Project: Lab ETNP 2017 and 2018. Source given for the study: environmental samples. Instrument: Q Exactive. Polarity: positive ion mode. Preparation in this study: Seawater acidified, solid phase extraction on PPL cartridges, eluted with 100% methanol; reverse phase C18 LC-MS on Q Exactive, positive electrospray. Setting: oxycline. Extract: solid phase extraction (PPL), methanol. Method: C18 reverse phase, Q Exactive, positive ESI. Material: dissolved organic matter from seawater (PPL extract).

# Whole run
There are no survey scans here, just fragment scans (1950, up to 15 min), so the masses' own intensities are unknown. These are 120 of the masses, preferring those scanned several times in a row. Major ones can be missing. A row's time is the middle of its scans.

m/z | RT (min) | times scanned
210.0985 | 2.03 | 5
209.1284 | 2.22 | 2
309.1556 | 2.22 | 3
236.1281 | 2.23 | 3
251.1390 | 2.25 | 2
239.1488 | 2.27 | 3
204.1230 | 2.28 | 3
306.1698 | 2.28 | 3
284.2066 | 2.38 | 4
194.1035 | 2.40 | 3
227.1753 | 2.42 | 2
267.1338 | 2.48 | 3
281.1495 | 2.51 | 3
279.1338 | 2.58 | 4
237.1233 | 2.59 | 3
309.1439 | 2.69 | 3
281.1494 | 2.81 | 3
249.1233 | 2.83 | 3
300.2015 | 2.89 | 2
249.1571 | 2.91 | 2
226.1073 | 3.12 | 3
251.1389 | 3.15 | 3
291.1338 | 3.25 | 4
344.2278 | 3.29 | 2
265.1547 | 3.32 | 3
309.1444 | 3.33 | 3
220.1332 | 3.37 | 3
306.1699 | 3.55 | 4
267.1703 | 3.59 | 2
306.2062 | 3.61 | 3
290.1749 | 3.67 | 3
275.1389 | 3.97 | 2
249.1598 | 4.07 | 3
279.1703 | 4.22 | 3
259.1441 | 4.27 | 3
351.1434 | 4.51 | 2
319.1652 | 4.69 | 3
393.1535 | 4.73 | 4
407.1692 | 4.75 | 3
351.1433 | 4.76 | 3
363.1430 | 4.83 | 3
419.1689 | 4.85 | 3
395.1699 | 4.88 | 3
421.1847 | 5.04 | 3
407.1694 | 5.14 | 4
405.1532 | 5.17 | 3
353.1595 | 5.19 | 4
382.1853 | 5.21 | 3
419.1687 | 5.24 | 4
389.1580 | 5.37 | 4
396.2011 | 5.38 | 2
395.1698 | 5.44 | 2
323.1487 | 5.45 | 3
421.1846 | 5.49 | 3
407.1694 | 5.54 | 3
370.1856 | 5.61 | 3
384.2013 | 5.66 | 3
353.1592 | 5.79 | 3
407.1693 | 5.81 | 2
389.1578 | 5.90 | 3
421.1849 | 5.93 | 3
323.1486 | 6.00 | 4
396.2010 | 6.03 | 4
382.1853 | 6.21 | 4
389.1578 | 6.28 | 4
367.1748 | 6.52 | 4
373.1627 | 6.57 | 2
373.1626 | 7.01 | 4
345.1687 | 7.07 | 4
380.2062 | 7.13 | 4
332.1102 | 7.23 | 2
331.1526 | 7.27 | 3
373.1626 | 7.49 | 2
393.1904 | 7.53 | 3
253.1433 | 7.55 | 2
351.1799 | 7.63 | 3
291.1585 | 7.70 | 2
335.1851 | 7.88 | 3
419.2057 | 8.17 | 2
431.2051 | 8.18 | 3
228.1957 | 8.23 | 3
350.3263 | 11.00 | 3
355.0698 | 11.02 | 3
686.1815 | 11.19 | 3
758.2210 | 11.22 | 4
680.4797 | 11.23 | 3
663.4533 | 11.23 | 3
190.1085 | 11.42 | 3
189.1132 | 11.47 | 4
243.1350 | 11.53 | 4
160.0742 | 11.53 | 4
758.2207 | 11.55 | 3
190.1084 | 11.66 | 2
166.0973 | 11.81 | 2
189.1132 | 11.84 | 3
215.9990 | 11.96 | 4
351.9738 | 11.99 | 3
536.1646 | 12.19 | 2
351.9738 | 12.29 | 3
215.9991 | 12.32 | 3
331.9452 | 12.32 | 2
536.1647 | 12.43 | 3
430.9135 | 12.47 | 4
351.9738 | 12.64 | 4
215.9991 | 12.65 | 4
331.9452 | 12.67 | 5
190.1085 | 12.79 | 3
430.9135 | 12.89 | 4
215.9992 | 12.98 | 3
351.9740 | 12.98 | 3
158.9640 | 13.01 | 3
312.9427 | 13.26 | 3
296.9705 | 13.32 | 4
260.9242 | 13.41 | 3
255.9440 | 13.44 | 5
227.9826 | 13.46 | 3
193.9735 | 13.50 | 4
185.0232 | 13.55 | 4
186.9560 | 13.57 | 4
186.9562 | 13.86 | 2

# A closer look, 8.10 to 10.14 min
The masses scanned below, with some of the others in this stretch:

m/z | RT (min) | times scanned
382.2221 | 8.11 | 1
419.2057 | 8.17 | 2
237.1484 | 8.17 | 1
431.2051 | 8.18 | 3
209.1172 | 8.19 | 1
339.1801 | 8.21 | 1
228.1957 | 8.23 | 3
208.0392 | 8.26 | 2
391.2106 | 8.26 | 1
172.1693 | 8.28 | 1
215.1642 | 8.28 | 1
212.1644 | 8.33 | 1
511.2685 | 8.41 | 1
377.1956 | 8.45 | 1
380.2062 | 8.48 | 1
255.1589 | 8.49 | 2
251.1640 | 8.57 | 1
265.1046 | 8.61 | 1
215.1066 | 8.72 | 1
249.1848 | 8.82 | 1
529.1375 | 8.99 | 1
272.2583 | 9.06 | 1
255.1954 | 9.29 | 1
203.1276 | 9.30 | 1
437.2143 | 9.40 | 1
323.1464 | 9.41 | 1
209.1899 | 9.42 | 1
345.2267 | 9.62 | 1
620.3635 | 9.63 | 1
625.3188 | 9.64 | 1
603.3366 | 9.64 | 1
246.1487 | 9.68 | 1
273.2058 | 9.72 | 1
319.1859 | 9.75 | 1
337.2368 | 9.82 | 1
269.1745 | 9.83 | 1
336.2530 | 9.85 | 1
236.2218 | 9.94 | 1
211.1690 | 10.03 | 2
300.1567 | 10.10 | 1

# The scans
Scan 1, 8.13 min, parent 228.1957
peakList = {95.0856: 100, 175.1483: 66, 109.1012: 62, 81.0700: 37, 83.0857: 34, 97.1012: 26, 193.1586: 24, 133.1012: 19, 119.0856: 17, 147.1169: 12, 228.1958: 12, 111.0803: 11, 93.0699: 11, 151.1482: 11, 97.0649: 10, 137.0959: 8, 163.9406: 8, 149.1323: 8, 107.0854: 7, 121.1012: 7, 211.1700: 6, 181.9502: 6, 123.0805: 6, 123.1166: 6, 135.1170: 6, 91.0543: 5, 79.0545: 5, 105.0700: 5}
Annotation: Ion formula C13H26NO2+; adduct and structure open. (p = 1.00).
Fragment ions: 79.0545 C6H7+; 81.0700 C6H9+ loss of C7H17NO2; 83.0857 C6H11+ loss of C7H15NO2; 91.0543 C7H7+; 93.0699 C7H9+; 95.0856 C7H11+ loss of C6H15NO2; 97.0649 C6H9O+ loss of C7H17NO; 97.1012 C7H13+ loss of C6H13NO2; 105.0700 C8H9+; 107.0854 C8H11+; 109.1012 C8H13+ loss of C5H13NO2; 111.0803 C7H11O+ loss of C6H15NO; 119.0856 C9H11+; 121.1012 C9H13+; 123.0805 C8H11O+; 123.1166 C9H15+ loss of C4H11NO2; 133.1012 C10H13+; 135.1170 C10H15+; 147.1169 C11H15+; 149.1323 C11H17+; 151.1482 C11H19+ loss of C2H7NO2; 175.1483 C13H19+ loss of 2 H2O + NH3; 193.1586 C13H21O+ loss of H2O + NH3; 211.1700 C13H23O2+ loss of NH3; 228.1958 precursor

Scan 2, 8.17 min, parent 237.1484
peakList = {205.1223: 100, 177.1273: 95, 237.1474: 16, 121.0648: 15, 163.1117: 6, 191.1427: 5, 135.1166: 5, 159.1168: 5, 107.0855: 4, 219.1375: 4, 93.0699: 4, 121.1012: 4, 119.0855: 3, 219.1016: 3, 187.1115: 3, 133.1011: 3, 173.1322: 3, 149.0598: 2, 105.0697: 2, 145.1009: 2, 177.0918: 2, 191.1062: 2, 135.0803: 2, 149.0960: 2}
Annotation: Ion formula C14H21O3+; adduct and structure open. (p = 1.00).
Fragment ions: 107.0855 C8H11+ loss of C6H10O3; 121.0648 C8H9O+ loss of C6H12O2; 135.1166 C10H15+ loss of C4H6O3; 159.1168 C12H15+ loss of C2H6O3; 163.1117 C11H15O+ loss of C3H6O2; 177.1273 C12H17O+ loss of C2H4O2; 191.1427 C13H19O+ loss of CH2O2; 205.1223 C13H17O2+ loss of CH4O; 237.1474 precursor

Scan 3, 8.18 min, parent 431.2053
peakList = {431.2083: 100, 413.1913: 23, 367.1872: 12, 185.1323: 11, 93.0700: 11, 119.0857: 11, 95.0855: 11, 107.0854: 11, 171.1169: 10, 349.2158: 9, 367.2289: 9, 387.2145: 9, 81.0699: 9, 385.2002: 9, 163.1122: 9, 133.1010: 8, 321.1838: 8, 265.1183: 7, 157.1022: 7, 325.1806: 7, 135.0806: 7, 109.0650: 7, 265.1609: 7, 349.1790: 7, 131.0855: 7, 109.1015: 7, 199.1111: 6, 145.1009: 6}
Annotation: C24H31O7+; most likely C24H30O7 as [M+H]+. No structure assigned. This scan alone may not settle the call. (p = 0.77).
Candidates for C24H30O7 [M+H]+, with the chance of each: 8% Terretonin C, C=C1CC2(O)C3(C)CCC(=O)C(C)(C)C3=C(O)C(=O)C2(C)C2C(=O)OC(C)C(=O)C12C; 5% CC1OC2OC(=O)C3(C)CC4=C(CO)C5=C(CCC4(C)C(C1=O)C23)C(C)(C)OC(=O)C5; 87% other
Fragment ions: 81.0699 C6H9+; 93.0700 C7H9+; 95.0855 C7H11+; 107.0854 C8H11+; 109.0650 C7H9O+; 109.1015 C8H13+; 119.0857 C9H11+; 131.0855 C10H11+; 133.1010 C10H13+; 135.0806 C9H11O+; 145.1009 C11H13+; 157.1022 C12H13+; 163.1122 C11H15O+; 171.1169 C13H15+; 185.1323 C14H17+; 199.1111 C14H15O+; 321.1838 C22H25O2+ loss of C2H6O5; 325.1806 C21H25O3+ loss of C3H6O4; 349.1790 C23H25O3+; 385.2002 C23H29O5+ loss of CH2O2; 431.2083 precursor

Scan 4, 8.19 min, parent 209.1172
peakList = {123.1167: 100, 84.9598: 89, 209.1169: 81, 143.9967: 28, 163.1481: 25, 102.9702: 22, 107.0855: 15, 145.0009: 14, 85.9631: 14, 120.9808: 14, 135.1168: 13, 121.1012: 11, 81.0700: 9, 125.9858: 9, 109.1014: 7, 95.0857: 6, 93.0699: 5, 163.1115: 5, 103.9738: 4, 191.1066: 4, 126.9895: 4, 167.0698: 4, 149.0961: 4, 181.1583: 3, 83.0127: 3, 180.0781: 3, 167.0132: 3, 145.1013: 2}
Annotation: Ion formula C12H17O3+; adduct and structure open.

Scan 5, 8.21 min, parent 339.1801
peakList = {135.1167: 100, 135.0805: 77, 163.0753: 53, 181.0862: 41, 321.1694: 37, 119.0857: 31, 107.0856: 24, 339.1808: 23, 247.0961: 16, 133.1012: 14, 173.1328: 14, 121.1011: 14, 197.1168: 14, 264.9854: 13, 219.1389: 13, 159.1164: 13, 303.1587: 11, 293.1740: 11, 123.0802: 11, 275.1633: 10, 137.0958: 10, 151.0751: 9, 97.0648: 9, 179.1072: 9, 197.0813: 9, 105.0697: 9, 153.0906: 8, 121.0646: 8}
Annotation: C18H27O6+; most likely C18H26O6 as [M+H]+. No structure assigned. (p = 0.84).
Fragment ions: 97.0648 C6H9O+; 105.0697 C8H9+; 107.0856 C8H11+; 119.0857 C9H11+; 121.0646 C8H9O+; 121.1011 C9H13+; 123.0802 C8H11O+; 133.1012 C10H13+; 135.0805 C9H11O+; 135.1167 C10H15+; 137.0958 C9H13O+; 151.0751 C9H11O2+ loss of C9H16O4; 153.0906 C9H13O2+ loss of C9H14O4; 159.1164 C12H15+ loss of C6H12O6; 163.0753 C10H11O2+ loss of C8H16O4; 173.1328 C13H17+ loss of C5H10O6; 179.1072 C11H15O2+ loss of C7H12O4; 181.0862 C10H13O3+ loss of C8H14O3; 197.0813 C10H13O4+ loss of C8H14O2; 197.1168 C11H17O3+ loss of C7H10O3; 219.1389 C14H19O2+ loss of C4H8O4; 275.1633 C17H23O3+ loss of CH2O2 + H2O; 293.1740 C17H25O4+ loss of CH2O2; 303.1587 C18H23O4+ loss of 2 H2O; 321.1694 C18H25O5+ loss of H2O; 339.1808 precursor

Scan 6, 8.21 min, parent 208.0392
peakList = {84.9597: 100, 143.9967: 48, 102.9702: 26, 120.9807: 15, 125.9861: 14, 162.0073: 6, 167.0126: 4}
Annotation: Probably not a sample metabolite as such: calcium adduct ion, CaC7H10N3O2+. (p = 0.80)

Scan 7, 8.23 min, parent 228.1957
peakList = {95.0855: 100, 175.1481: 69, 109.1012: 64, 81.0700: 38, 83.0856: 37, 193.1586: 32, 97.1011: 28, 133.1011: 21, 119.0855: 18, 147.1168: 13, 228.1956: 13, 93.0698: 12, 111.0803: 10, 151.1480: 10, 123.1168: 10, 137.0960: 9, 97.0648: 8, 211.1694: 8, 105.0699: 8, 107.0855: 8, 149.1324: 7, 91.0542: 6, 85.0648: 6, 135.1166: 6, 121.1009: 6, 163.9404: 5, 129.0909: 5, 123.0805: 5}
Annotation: Ion formula C13H26NO2+; adduct and structure open. (p = 1.00).
Fragment ions: 81.0700 C6H9+ loss of C7H17NO2; 83.0856 C6H11+ loss of C7H15NO2; 85.0648 C5H9O+ loss of C8H17NO; 91.0542 C7H7+; 93.0698 C7H9+; 95.0855 C7H11+ loss of C6H15NO2; 97.0648 C6H9O+ loss of C7H17NO; 97.1011 C7H13+ loss of C6H13NO2; 105.0699 C8H9+; 107.0855 C8H11+; 109.1012 C8H13+ loss of C5H13NO2; 111.0803 C7H11O+ loss of C6H15NO; 119.0855 C9H11+; 121.1009 C9H13+; 123.0805 C8H11O+; 123.1168 C9H15+ loss of C4H11NO2; 129.0909 C7H13O2+ loss of C6H13N; 133.1011 C10H13+; 135.1166 C10H15+; 147.1168 C11H15+; 149.1324 C11H17+; 151.1480 C11H19+ loss of C2H7NO2; 175.1481 C13H19+ loss of 2 H2O + NH3; 193.1586 C13H21O+ loss of H2O + NH3; 211.1694 C13H23O2+ loss of NH3; 228.1956 precursor

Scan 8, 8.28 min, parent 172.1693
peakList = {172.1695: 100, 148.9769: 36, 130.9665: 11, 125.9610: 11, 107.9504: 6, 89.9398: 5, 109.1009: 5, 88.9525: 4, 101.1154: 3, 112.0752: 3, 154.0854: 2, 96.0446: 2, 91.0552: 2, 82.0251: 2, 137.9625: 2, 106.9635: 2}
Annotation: Tentative composition C10H22NO+.

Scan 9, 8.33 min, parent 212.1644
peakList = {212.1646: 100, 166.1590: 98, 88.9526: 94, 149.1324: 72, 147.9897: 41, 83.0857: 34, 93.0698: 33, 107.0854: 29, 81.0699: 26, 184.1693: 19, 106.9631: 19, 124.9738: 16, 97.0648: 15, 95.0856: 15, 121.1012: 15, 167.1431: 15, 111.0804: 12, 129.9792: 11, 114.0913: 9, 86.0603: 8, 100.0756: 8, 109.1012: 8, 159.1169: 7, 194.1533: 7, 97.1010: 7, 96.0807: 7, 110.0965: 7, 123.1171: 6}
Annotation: Ion formula C12H22NO2+; adduct and structure open. (p = 1.00).
Candidates, with the chance of each: 16% azacyclotridecane-2,13-dione, O=C1CCCCCCCCCCC(=O)N1 as [M+H]+; 9% 12-amino-12-oxododecanoic acid, NC(=O)CCCCCCCCCCC(=O)O as [M+H-H2O]+ (in silico); 75% other
Fragment ions: 81.0699 C6H9+ loss of C6H13NO2; 83.0857 C6H11+ loss of C6H11NO2; 86.0603 C4H8NO+ loss of C8H14O; 93.0698 C7H9+ loss of C5H13NO2; 95.0856 C7H11+ loss of C5H11NO2; 96.0807 C6H10N+ loss of C6H12O2; 97.0648 C6H9O+ loss of C6H13NO; 97.1010 C7H13+ loss of C5H9NO2; 100.0756 C5H10NO+ loss of C7H12O; 107.0854 C8H11+ loss of C4H11NO2; 109.1012 C8H13+ loss of C4H9NO2; 110.0965 C7H12N+ loss of C5H10O2; 111.0804 C7H11O+ loss of C5H11NO; 114.0913 C6H12NO+ loss of C6H10O; 121.1012 C9H13+ loss of C3H9NO2; 123.1171 C9H15+ loss of C3H7NO2; 149.1324 C11H17+ loss of CH5NO2; 159.1169 C12H15+ loss of 2 H2O + NH3; 166.1590 C11H20N+ loss of CH2O2; 167.1431 C11H19O+ loss of CH3NO; 184.1693 C11H22NO+ loss of CO; 194.1533 C12H20NO+ loss of H2O; 212.1646 precursor

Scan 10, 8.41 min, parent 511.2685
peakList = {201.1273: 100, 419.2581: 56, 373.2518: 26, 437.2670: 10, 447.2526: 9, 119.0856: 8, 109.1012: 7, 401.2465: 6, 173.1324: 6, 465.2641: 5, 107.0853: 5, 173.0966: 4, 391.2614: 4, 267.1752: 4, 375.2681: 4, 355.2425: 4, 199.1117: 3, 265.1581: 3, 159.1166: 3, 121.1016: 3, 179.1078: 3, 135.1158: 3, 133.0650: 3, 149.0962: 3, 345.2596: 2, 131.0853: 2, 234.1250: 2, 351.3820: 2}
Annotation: Tentative composition C30H39O7+. (p = 0.84).
Fragment ions: 107.0853 C8H11+; 109.1012 C8H13+; 119.0856 C9H11+; 173.0966 C12H13O+; 173.1324 C13H17+; 201.1273 C14H17O+; 267.1752 C19H23O+; 373.2518 C27H33O+ loss of C3H6O6; 401.2465 C28H33O2+ loss of C2H6O5; 419.2581 C28H35O3+ loss of C2H4O4; 447.2526 C29H35O4+ loss of CH2O2 + H2O; 465.2641 C29H37O5+ loss of CH2O2

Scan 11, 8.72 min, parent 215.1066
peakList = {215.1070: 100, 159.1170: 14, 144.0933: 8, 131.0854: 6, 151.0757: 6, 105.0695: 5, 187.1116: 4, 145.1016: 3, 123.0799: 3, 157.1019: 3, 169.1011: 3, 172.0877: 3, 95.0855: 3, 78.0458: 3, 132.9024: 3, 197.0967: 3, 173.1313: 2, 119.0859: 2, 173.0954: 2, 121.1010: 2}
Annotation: Ion formula C14H15O2+; adduct and structure open. (p = 1.00).
Fragment ions: 78.0458 C6H6+•; 95.0855 C7H11+ loss of C7H4O2; 105.0695 C8H9+ loss of C6H6O2; 119.0859 C9H11+ loss of C5H4O2; 123.0799 C8H11O+ loss of C6H4O; 131.0854 C10H11+ loss of C4H4O2; 144.0933 C11H12+•; 145.1016 C11H13+ loss of C3H2O2; 151.0757 C9H11O2+ loss of C5H4; 157.1019 C12H13+ loss of C2H2O2; 159.1170 C12H15+ loss of C2O2; 169.1011 C13H13+ loss of CH2O2; 172.0877 C12H12O+•; 173.0954 C12H13O+ loss of C2H2O; 187.1116 C13H15O+ loss of CO; 197.0967 C14H13O+ loss of H2O; 215.1070 precursor

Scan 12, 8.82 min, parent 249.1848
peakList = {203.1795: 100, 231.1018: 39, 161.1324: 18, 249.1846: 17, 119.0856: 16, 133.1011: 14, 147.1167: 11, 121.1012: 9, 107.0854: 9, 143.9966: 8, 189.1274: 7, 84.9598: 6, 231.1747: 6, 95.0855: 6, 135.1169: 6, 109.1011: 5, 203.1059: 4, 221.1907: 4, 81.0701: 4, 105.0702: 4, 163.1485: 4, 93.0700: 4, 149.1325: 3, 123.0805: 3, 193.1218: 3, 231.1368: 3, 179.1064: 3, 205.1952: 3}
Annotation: C16H25O2+; most likely C16H24O2 as [M+H]+. No structure assigned. (p = 0.86).
Fragment ions: 95.0855 C7H11+ loss of C9H14O2; 107.0854 C8H11+ loss of C8H14O2; 109.1011 C8H13+ loss of C8H12O2; 119.0856 C9H11+ loss of C7H14O2; 121.1012 C9H13+ loss of C7H12O2; 133.1011 C10H13+ loss of C6H12O2; 135.1169 C10H15+ loss of C6H10O2; 147.1167 C11H15+ loss of C5H10O2; 161.1324 C12H17+ loss of C4H8O2; 189.1274 C13H17O+ loss of C3H8O; 203.1795 C15H23+ loss of CH2O2; 231.1747 C16H23O+ loss of H2O; 249.1846 precursor

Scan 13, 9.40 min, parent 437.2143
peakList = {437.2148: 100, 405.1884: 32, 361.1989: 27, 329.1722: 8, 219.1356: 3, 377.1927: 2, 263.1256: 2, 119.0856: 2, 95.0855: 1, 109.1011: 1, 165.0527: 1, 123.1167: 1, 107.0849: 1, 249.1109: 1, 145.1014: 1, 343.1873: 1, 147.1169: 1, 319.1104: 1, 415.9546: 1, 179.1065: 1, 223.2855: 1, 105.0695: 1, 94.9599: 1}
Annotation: C21H34NaO8+; most likely C21H34O8 as [M+Na]+. No structure assigned. (p = 0.96).
Fragment ions: 95.0855 C7H11+; 119.0856 C9H11+; 219.1356 C12H20NaO2+; 263.1256 C13H20NaO4+ loss of C8H14O4; 329.1722 C18H26NaO4+ loss of C3H8O4; 361.1989 C19H30NaO5+ loss of C2H4O3; 377.1927 C19H30NaO6+ loss of C2H4O2; 405.1884 C20H30NaO7+ loss of CH4O; 437.2148 precursor

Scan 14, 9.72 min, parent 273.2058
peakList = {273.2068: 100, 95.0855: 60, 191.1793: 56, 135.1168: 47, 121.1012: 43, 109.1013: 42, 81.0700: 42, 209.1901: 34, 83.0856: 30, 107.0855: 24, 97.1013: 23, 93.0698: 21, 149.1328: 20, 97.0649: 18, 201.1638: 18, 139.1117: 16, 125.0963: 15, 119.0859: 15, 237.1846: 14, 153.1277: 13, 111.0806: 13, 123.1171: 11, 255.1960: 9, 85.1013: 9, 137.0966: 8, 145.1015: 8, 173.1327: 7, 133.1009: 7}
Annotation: [M+H]+ of C15H28O4; a weak lead is Pentadecanedioic acid, O=C(O)CCCCCCCCCCCCCC(=O)O or something close to it. (p = 0.51).
Candidates for C15H28O4 [M+H]+, with the chance of each: 41% Pentadecanedioic acid, O=C(O)CCCCCCCCCCCCCC(=O)O; 59% other
Fragment ions: 81.0700 C6H9+ loss of C9H20O4; 83.0856 C6H11+ loss of C9H18O4; 85.1013 C6H13+ loss of C9H16O4; 93.0698 C7H9+; 95.0855 C7H11+ loss of C8H18O4; 97.0649 C6H9O+ loss of C9H20O3; 97.1013 C7H13+ loss of C8H16O4; 107.0855 C8H11+; 109.1013 C8H13+ loss of C7H16O4; 111.0806 C7H11O+ loss of C8H18O3; 119.0859 C9H11+; 121.1012 C9H13+; 123.1171 C9H15+ loss of C6H14O4; 125.0963 C8H13O+ loss of C7H16O3; 133.1009 C10H13+; 135.1168 C10H15+; 137.0966 C9H13O+; 139.1117 C9H15O+ loss of C6H14O3; 145.1015 C11H13+; 149.1328 C11H17+; 153.1277 C10H17O+ loss of C5H12O3; 173.1327 C13H17+; 191.1793 C14H23+; 201.1638 C15H21+; 209.1901 C14H25O+ loss of CH2O2 + H2O; 237.1846 C15H25O2+ loss of 2 H2O; 255.1960 C15H27O3+ loss of H2O; 273.2068 precursor

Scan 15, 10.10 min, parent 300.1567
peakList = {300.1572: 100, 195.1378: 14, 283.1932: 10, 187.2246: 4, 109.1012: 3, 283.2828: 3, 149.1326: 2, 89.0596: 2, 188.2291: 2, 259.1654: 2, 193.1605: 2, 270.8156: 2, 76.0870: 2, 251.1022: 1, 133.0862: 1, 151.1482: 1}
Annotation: Ion formula C16H23NNaO3+; adduct and structure open. This ion alone may not settle the call.

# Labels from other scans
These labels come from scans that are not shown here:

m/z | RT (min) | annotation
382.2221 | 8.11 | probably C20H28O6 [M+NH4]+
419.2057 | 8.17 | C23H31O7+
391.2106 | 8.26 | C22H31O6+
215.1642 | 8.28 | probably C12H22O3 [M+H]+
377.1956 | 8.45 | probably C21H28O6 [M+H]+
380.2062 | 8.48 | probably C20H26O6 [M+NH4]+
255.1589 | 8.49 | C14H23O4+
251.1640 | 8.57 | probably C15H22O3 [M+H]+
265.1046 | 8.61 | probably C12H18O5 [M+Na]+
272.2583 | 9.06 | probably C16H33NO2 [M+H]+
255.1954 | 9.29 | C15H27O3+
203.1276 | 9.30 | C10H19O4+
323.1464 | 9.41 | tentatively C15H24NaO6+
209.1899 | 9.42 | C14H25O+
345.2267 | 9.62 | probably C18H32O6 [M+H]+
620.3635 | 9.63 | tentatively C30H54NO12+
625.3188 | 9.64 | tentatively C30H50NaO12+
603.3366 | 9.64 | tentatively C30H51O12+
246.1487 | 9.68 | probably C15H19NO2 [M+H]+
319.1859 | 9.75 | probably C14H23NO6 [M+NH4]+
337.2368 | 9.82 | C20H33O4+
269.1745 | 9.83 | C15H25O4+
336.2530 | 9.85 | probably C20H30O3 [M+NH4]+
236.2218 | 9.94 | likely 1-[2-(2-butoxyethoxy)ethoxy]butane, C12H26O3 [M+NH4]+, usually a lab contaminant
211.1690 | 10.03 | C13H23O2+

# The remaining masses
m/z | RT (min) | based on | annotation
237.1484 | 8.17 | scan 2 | C14H21O3+
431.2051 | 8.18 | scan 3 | probably C24H30O7 [M+H]+
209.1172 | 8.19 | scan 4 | probably C12H17O3+
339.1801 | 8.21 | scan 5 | probably C18H26O6 [M+H]+
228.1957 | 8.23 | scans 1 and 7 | C13H26NO2+
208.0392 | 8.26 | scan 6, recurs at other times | probably a calcium adduct ion (perhaps background, or a peak's tail)
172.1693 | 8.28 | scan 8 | tentatively C10H22NO+
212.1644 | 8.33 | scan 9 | C12H22NO2+
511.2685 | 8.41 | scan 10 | tentatively C30H39O7+
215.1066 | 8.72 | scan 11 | C14H15O2+
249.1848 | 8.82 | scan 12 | probably C16H24O2 [M+H]+
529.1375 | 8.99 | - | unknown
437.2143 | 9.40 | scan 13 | probably C21H34O8 [M+Na]+
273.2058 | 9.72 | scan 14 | tentatively Pentadecanedioic acid or an isomer, C15H28O4 [M+H]+
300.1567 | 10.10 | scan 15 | probably C16H23NNaO3+